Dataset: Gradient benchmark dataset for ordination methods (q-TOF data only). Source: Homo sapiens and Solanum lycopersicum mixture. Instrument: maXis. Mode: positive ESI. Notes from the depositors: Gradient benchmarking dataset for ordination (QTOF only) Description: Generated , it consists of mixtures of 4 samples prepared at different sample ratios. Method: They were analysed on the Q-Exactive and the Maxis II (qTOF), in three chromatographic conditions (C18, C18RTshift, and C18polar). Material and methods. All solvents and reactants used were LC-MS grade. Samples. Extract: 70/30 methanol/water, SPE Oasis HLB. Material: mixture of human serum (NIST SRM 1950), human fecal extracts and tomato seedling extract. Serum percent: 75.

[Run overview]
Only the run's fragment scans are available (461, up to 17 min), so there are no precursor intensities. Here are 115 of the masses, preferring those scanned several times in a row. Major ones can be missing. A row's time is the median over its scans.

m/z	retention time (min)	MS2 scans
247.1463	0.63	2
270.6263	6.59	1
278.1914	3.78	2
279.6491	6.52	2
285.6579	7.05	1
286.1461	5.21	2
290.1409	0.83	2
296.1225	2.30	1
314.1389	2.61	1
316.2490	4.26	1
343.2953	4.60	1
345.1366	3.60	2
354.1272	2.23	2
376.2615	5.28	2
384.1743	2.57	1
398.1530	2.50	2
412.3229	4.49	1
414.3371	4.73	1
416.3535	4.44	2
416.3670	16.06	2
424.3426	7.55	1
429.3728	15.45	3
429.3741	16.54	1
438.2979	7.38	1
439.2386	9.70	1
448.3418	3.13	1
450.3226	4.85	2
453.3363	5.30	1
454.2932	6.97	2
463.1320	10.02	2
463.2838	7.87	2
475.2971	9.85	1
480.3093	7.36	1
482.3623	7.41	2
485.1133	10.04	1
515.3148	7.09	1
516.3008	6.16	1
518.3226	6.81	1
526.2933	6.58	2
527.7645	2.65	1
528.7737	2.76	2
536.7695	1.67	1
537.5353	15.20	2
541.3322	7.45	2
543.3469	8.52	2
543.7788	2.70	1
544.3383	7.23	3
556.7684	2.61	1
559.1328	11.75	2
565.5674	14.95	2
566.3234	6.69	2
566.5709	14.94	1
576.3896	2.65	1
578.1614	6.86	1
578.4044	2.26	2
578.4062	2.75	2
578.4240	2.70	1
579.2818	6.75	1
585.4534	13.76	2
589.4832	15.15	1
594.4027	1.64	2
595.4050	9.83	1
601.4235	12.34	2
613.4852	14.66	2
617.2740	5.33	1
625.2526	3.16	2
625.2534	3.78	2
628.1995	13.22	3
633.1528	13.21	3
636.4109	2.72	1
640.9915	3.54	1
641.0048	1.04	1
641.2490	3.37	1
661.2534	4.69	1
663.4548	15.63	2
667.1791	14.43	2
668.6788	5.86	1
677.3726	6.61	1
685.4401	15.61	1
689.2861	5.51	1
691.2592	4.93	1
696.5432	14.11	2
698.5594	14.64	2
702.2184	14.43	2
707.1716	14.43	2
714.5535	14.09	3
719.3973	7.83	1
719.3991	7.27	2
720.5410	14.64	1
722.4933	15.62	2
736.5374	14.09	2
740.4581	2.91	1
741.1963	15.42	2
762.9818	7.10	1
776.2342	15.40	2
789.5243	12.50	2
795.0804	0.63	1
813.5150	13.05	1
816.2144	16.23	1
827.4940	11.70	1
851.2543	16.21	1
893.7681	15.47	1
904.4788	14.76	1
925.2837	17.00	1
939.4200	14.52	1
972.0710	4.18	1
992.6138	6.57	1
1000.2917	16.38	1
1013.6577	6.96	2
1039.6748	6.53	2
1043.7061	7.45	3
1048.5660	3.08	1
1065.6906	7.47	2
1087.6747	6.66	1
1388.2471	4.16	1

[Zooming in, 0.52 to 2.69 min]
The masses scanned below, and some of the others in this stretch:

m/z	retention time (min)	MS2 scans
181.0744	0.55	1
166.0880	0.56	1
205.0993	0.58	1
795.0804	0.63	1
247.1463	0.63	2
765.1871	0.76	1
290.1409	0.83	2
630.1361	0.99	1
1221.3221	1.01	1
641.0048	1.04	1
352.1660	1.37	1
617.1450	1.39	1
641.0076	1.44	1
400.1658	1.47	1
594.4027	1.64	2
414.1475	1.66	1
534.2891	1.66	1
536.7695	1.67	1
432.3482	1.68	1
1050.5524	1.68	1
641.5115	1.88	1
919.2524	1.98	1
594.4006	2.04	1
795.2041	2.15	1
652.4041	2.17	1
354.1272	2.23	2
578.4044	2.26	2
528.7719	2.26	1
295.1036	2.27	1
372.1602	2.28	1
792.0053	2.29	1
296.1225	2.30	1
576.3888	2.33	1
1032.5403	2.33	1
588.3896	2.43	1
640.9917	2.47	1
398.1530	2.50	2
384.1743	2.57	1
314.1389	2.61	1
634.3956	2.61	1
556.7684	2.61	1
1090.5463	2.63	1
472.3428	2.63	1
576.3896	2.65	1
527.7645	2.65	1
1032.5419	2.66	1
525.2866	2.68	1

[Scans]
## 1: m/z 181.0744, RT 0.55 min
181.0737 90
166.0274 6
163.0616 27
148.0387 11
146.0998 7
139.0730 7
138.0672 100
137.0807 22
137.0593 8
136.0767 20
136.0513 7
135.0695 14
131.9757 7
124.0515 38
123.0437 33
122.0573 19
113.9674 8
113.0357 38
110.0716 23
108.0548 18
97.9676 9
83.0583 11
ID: Likely Theobromine, Cn1cnc2c1c(=O)[nH]c(=O)n2C (C7H8N4O2, [M+H]+). Likely class: Imidazopyrimidines.
Candidates for C7H8N4O2 [M+H]+, with the chance of each:
86% Theobromine, Cn1cnc2c1c(=O)[nH]c(=O)n2C
14% none of these
Fragment ions:
m/z 110.0716 C5H8N3+ (loss of C2HNO2)
m/z 113.0357 C4H5N2O2+ (loss of C3H4N2)
m/z 124.0515 C5H6N3O+ (loss of C2H3NO)
m/z 136.0513 C6H6N3O+ (loss of CH3NO)
m/z 138.0672 C6H8N3O+ (loss of HNCO)
m/z 163.0616 C7H7N4O+ (loss of H2O)
m/z 181.0737 precursor

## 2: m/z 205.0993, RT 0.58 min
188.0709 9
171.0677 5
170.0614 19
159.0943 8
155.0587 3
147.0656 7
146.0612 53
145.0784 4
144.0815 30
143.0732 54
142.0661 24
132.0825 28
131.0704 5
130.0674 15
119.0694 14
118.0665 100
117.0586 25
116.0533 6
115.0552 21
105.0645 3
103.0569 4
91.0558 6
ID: Likely Tryptophan, NC(Cc1c[nH]c2ccccc12)C(=O)O (C11H12N2O2, [M+H]+). Likely class: Indoles and derivatives.
Candidates for C11H12N2O2 [M+H]+, with the chance of each:
71% Tryptophan, NC(Cc1c[nH]c2ccccc12)C(=O)O
29% none of these
Fragment ions:
m/z 91.0558 C7H7+
m/z 115.0552 C9H7+ (loss of C2H6N2O2)
m/z 118.0665 C8H8N+ from *c1c[nH]c2ccccc12
m/z 132.0825 C9H10N+ from *Cc1c[nH]c2ccccc12
m/z 142.0661 C10H8N+ (loss of CH5NO2)
m/z 144.0815 C10H10N+ (loss of CH3NO2)
m/z 146.0612 C9H8NO+ (loss of C2H5NO)
m/z 170.0614 C11H8NO+ (loss of H2O + NH3)
m/z 188.0709 C11H10NO2+ (loss of NH3)

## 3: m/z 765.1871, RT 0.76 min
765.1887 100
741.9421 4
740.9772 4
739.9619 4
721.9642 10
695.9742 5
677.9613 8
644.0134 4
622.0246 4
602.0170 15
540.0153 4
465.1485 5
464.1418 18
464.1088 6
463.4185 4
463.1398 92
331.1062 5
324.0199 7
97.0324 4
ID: C32H38NaO20+; most likely C32H38O20 as [M+Na]+. No structure assigned. Likely class: Flavonoids.
Candidates for C32H38O20 [M+Na]+, with the chance of each:
7% Helicianeoide B, CC1OC(Oc2c(-c3ccc(O)c(O)c3)oc3cc(O)cc(O)c3c2=O)C(OC2OC(COC3OCC(O)C(O)C3O)C(O)C(O)C2O)C(O)C1O
5% CC1OC(OCC2OC(Oc3c(-c4ccc(O)c(O)c4)oc4cc(O)cc(O)c4c3=O)C(OC3OCC(O)(CO)C3O)C(O)C2O)C(O)C(O)C1O
4% quercetin 3-(2G-xylosylrutinoside), CC1OC(OCC2OC(Oc3c(-c4ccc(O)c(O)c4)oc4cc(O)cc(O)c4c3=O)C(OC3OCC(O)C(O)C3O)C(O)C2O)C(O)C(O)C1O
3% Saluenin, CC1OC(OCC2OC(Oc3c(-c4ccc(O)c(O)c4)oc4cc(O)cc(O)c4c3=O)C(O)C(O)C2O)C(OC2OCC(O)C(O)C2O)C(O)C1O
81% none of these
Fragment ions:
m/z 331.1062 C14H19O9+
m/z 465.1485 C15H29O16+
m/z 765.1887 precursor

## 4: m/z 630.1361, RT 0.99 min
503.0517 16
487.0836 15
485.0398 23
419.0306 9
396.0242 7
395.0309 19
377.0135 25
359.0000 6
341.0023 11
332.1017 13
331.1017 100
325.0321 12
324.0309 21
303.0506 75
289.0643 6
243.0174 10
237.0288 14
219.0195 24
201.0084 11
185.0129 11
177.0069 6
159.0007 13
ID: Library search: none. Ranked ion formulas (unconfirmed): C25H28NO18+ 0.13.

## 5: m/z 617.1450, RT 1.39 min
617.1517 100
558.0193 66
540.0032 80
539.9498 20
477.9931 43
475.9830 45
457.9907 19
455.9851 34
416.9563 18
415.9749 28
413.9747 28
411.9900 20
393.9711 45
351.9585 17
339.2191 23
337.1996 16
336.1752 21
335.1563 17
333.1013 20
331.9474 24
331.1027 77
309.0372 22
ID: Ion formula C27H30NaO15+; adduct and structure open. A better scan would help confirm this. Much of the strong signal is not assigned to this ion.

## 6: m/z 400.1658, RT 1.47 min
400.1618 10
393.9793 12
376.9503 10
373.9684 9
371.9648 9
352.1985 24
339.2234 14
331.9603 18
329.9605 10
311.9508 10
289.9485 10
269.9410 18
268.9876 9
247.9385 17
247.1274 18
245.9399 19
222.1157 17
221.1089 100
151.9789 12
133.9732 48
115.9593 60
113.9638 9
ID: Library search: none. Ranked ion formulas (unconfirmed): C15H32NO7P2+ 0.10.

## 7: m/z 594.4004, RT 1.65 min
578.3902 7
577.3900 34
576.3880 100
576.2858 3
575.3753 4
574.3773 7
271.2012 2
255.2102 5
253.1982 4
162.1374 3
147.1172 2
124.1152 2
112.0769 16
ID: Ion formula C33H56NO8+; adduct and structure open. A better scan would help confirm this.

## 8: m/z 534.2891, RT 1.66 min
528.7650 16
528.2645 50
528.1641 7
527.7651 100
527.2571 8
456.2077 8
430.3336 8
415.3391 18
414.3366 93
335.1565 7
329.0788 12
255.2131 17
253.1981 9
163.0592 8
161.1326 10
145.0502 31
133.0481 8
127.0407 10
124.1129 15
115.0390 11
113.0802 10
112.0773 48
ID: Ion formula probably C25H44NO11+. Much of the strong signal is not assigned to this ion.

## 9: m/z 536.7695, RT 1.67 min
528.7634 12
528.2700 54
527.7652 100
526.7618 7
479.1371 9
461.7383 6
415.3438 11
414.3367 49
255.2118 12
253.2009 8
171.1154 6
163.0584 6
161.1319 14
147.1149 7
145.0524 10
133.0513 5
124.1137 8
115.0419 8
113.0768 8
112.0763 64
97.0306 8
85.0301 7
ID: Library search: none. No formula scored well. Low-mass fragments fit 124.1137 C8H14N+, 85.0301 C4H5O2+.

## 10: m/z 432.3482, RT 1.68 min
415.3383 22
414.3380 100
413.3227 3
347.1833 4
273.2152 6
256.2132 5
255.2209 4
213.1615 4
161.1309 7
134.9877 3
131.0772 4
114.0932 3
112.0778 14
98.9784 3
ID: C27H46NO3+; most likely C27H45NO3 as [M+H]+. No structure assigned. Likely class: Steroids and steroid derivatives. A better scan would help confirm this.
Candidates for C27H45NO3 [M+H]+, with the chance of each:
10% CC1CNC2C(C)C3C(CC4C5CCC6CC(O)CCC6(C)C5CCC43C)OC2(O)C1
6% CC1CNC2(CC1O)OC1CC3C4CCC5CC(O)CCC5(C)C4CCC3(C)C1C2C
4% Peimine, CC1CCC2N(C1)CC1C3CC4C(CC(O)C5CC(O)CCC54C)C3CCC1C2(C)O
80% none of these
Fragment ions:
m/z 112.0778 C6H10NO+
m/z 414.3380 C27H44NO2+ (loss of H2O)

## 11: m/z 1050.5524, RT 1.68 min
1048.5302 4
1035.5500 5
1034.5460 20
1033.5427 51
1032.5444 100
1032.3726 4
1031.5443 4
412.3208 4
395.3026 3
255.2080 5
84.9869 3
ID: C50H84NO22+; most likely C50H83NO22 as [M+H]+. No structure assigned. Likely class: Steroids and steroid derivatives. A better scan would help confirm this.
Candidates for C50H83NO22 [M+H]+, with the chance of each:
15% Lycoperoside H, CC1CNC2C(C)C3C(CC4C5CCC6CC(OC7OC(CO)C(OC8OC(CO)C(O)C(OC9OCC(O)C(O)C9O)C8OC8OC(CO)C(O)C(O)C8O)C(O)C7O)CCC6(C)C5CCC43C)OC2(O)C1
12% CC1CNC2(OC3CC4C5CCC6CC(OC7OC(CO)C(OC8OC(CO)C(O)C(OC9OCC(O)C(O)C9O)C8OC8OC(CO)C(O)C(O)C8O)C(O)C7O)CCC6(C)C5CCC4(C)C3C2C)C(O)C1 (in silico)
73% none of these
Fragment ions:
m/z 1032.5444 C50H82NO21+ (loss of H2O)

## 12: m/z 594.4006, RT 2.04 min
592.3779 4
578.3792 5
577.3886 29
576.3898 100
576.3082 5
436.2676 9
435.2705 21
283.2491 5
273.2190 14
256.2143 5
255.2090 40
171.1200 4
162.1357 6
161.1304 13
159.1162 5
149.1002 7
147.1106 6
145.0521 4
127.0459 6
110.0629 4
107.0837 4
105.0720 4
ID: Ion formula probably C33H56NO8+. Another ion of the same compound would help confirm this.

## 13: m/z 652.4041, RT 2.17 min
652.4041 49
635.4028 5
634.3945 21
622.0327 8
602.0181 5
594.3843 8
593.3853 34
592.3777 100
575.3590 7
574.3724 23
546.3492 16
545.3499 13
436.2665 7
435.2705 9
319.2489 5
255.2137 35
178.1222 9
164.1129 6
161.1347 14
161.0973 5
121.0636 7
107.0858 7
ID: Ion formula probably C35H58NO10+. A better scan would help confirm this.

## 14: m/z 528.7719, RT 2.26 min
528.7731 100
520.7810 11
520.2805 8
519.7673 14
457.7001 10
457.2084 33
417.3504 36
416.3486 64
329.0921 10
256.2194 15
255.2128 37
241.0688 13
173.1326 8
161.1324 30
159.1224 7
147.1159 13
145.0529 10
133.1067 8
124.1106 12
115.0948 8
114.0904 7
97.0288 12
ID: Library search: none. No formula scored well.

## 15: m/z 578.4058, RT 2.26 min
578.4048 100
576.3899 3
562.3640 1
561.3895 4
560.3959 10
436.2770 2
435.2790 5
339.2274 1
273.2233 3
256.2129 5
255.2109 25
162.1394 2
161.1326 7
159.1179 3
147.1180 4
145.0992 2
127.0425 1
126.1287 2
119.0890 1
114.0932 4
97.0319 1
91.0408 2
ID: [M+H]+ of C33H55NO7; a weak lead is CC1CCC2(NC1)OC1CC3C4CCC5CC(OC6OC(CO)C(O)C(O)C6O)CCC5(C)C4CCC3(C)C1C2C or something close to it. Likely class: Steroids and steroid derivatives.
Fragment ions:
m/z 91.0408 C3H7O3+
m/z 114.0932 C6H12NO+
m/z 126.1287 C8H16N+
m/z 147.1180 C11H15+
m/z 159.1179 C12H15+
m/z 161.1326 C12H17+
m/z 255.2109 C19H27+
m/z 273.2233 C19H29O+
m/z 435.2790 C25H39O6+
m/z 560.3959 C33H54NO6+ (loss of H2O)
m/z 578.4048 precursor

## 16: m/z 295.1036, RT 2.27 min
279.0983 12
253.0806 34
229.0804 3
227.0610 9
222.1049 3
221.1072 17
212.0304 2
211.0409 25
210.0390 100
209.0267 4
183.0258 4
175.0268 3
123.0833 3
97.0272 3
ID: Ion formula C11H19O9+; adduct and structure open. A better scan would help confirm this.

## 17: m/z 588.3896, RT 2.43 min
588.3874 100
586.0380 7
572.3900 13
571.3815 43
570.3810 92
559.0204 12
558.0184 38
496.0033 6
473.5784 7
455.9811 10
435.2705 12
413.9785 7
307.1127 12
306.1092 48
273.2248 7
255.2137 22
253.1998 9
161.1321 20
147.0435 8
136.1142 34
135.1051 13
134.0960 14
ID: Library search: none. No formula scored well. Losses from the precursor: H2O to 570.3810. Low-mass fragments fit 136.1142 C9H14N+.

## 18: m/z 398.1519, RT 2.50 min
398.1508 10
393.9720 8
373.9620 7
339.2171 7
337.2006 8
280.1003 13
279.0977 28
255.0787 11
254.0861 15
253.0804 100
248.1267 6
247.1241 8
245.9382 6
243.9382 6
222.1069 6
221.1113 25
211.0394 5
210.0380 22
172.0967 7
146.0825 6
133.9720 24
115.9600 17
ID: C21H24N3O3S+; most likely C21H23N3O3S as [M+H]+. No structure assigned. A better scan would help confirm this.
Candidates for C21H23N3O3S [M+H]+, with the chance of each:
30% O=C(O)COCCN1CCN(C2=Nc3ccccc3Sc3ccccc32)CC1
10% O=COCOCCN1CCN(C2=Nc3ccccc3Sc3ccccc32)CC1
60% none of these
Fragment ions:
m/z 146.0825 C6H12NO3+
m/z 172.0967 C8H14NO3+
m/z 210.0380 C13H8NS+
m/z 221.1113 C12H17N2S+
m/z 222.1069 C11H16N3S+
m/z 247.1241 C17H15N2+
m/z 253.0804 C15H13N2S+
m/z 255.0787 C14H11N2O3+
m/z 279.0977 C17H15N2S+

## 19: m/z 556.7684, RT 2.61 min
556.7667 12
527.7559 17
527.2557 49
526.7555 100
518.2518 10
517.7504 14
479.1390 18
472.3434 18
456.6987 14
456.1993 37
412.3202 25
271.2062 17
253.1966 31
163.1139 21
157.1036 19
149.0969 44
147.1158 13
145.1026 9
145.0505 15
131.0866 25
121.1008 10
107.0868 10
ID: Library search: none. No formula scored well. Low-mass fragments fit 163.1139 C11H15O+, 145.1026 C11H13+, 131.0866 C10H11+, 107.0868 C8H11+.

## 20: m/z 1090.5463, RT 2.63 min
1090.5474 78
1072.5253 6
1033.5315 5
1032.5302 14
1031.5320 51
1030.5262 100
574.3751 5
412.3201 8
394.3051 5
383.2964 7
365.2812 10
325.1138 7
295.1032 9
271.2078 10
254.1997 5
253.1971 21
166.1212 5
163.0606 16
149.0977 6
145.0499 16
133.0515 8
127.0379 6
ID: C52H84NO23+; most likely C52H83NO23 as [M+H]+. No structure assigned.
Candidates for C52H83NO23 [M+H]+, with the chance of each:
20% CC(=O)OC1CC(C)CNC12OC1CC3C4CC=C5CC(OC6OC(CO)C(OC7OC(CO)C(O)C(OC8OCC(O)C(O)C8O)C7OC7OC(CO)C(O)C(O)C7O)C(O)C6O)CCC5(C)C4CCC3(C)C1C2C (in silico)
80% none of these
Fragment ions:
m/z 133.0515 C5H9O4+
m/z 145.0499 C6H9O4+
m/z 149.0977 C10H13O+
m/z 163.0606 C6H11O5+
m/z 253.1971 C19H25+
m/z 271.2078 C19H27O+
m/z 295.1032 C11H19O9+
m/z 325.1138 C12H21O10+
m/z 383.2964 C26H39O2+
m/z 1030.5262 C50H80NO21+ (loss of C2H4O2)
m/z 1090.5474 precursor

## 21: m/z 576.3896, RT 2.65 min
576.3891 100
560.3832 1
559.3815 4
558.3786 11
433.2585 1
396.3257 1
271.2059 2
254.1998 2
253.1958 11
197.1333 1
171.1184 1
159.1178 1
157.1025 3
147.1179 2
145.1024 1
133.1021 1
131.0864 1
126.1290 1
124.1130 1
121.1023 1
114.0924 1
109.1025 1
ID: [M+H]+ of C33H53NO7; a weak lead is 3beta-{O-glucopyranosyloxy}-22alphaN-spirosol-5-ene, CC1CCC2(NC1)OC1CC3C4CC=C5CC(OC6OC(CO)C(O)C(O)C6O)CCC5(C)C4CCC3(C)C1C2C or something close to it. Likely class: Steroids and steroid derivatives.
Fragment ions:
m/z 109.1025 C8H13+
m/z 114.0924 C6H12NO+
m/z 121.1023 C9H13+
m/z 124.1130 C8H14N+
m/z 126.1290 C8H16N+
m/z 131.0864 C10H11+
m/z 133.1021 C10H13+
m/z 145.1024 C11H13+
m/z 147.1179 C11H15+
m/z 157.1025 C12H13+
m/z 159.1178 C12H15+
m/z 171.1184 C13H15+
m/z 197.1333 C15H17+
m/z 253.1958 C19H25+
m/z 271.2059 C19H27O+
m/z 433.2585 C25H37O6+
m/z 558.3786 C33H52NO6+ (loss of H2O)
m/z 576.3891 precursor

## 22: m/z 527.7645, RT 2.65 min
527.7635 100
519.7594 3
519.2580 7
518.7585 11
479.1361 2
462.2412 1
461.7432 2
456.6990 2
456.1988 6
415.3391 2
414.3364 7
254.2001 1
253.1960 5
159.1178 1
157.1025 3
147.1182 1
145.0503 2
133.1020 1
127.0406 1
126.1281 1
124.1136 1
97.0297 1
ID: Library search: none. No formula scored well. Low-mass fragments fit 159.1178 C12H15+, 157.1025 C12H13+, 147.1182 C11H15+, 133.1020 C10H13+, 126.1281 C8H16N+, 124.1136 C8H14N+.

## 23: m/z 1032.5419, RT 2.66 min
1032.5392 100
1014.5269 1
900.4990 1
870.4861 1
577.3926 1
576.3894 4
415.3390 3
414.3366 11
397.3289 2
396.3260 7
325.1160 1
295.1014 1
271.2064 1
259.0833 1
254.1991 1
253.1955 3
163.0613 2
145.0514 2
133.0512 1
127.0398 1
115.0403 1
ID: C50H82NO21+; most likely C50H81NO21 as [M+H]+. No structure assigned.
Candidates for C50H81NO21 [M+H]+, with the chance of each:
29% Dehydrotomatine, CC1CCC2(NC1)OC1CC3C4CC=C5CC(OC6OC(CO)C(OC7OC(CO)C(O)C(OC8OCC(O)C(O)C8O)C7OC7OC(CO)C(O)C(O)C7O)C(O)C6O)CCC5(C)C4CCC3(C)C1C2C
9% CC1CCC2(C)C(=NC1)OC1CC3C4CCC5CC(OC6OC(CO)C(OC7OC(CO)C(O)C(OC8OCC(O)C(O)C8O)C7OC7OC(CO)C(O)C(O)C7O)C(O)C6O)CCC5(C)C4CCC3(C)C12
6% CC1CC(O)C2C(C)C3C(CC4C5CC=C6CC(OC7OC(CO)C(OC8OC(CO)C(O)C(OC9OCC(O)C(O)C9O)C8OC8OC(CO)C(O)C(O)C8O)C(O)C7O)CCC6(C)C5CCC43C)N2C1
56% none of these
Fragment ions:
m/z 115.0403 C5H7O3+
m/z 127.0398 C6H7O3+
m/z 133.0512 C5H9O4+
m/z 145.0514 C6H9O4+
m/z 163.0613 C6H11O5+
m/z 253.1955 C19H25+
m/z 259.0833 C11H15O7+
m/z 271.2064 C19H27O+
m/z 325.1160 C12H21O10+
m/z 870.4861 C44H72NO16+
m/z 900.4990 C45H74NO17+
m/z 1014.5269 C50H80NO20+ (loss of H2O)
m/z 1032.5392 precursor

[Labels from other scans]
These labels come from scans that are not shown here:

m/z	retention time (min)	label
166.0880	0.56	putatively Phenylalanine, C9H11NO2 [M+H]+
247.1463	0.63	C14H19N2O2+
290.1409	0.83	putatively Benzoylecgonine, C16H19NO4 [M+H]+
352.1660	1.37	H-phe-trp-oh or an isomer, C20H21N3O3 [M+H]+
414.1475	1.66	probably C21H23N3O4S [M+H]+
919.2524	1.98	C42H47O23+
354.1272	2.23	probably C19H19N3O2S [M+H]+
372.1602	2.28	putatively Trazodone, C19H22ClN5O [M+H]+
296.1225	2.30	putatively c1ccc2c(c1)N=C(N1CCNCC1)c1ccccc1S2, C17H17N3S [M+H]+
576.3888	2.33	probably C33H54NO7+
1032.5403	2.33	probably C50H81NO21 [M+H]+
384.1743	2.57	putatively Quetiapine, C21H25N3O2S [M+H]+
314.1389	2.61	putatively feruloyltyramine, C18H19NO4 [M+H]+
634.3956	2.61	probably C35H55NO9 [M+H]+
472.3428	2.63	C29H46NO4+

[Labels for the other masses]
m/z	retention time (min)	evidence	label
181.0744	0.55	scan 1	likely Theobromine, C7H8N4O2 [M+H]+
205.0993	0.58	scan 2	likely Tryptophan, C11H12N2O2 [M+H]+
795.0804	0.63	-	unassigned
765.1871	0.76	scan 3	probably C32H38O20 [M+Na]+
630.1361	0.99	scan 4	unassigned
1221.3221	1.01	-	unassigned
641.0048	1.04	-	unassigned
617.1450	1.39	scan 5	probably C27H30NaO15+ (the spectrum may be mixed)
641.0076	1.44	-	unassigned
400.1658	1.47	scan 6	unassigned
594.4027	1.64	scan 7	probably C33H56NO8+
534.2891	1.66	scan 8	tentatively C25H44NO11+ (the spectrum may be mixed)
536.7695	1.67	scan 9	unassigned
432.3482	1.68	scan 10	probably C27H45NO3 [M+H]+
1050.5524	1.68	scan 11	probably C50H83NO22 [M+H]+
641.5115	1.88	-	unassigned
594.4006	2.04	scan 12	tentatively C33H56NO8+
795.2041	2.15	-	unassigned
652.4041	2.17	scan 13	tentatively C35H58NO10+
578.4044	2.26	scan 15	tentatively CC1CCC2(NC1)OC1CC3C4CCC5CC(OC6OC(CO)C(O)C(O)C6O)CCC5(C)C4CCC3(C)C1C2C or an isomer, C33H55NO7 [M+H]+
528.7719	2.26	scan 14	unassigned
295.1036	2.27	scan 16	probably C11H19O9+
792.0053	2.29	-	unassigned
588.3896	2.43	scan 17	unassigned
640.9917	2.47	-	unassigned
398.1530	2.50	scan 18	probably C21H23N3O3S [M+H]+
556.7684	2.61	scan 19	unassigned
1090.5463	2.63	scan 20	probably C52H83NO23 [M+H]+
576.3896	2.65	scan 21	tentatively 3beta-{O-glucopyranosyloxy}-22alphaN-spirosol-5-ene or an isomer, C33H53NO7 [M+H]+
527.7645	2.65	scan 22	unassigned
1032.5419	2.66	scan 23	probably C50H81NO21 [M+H]+
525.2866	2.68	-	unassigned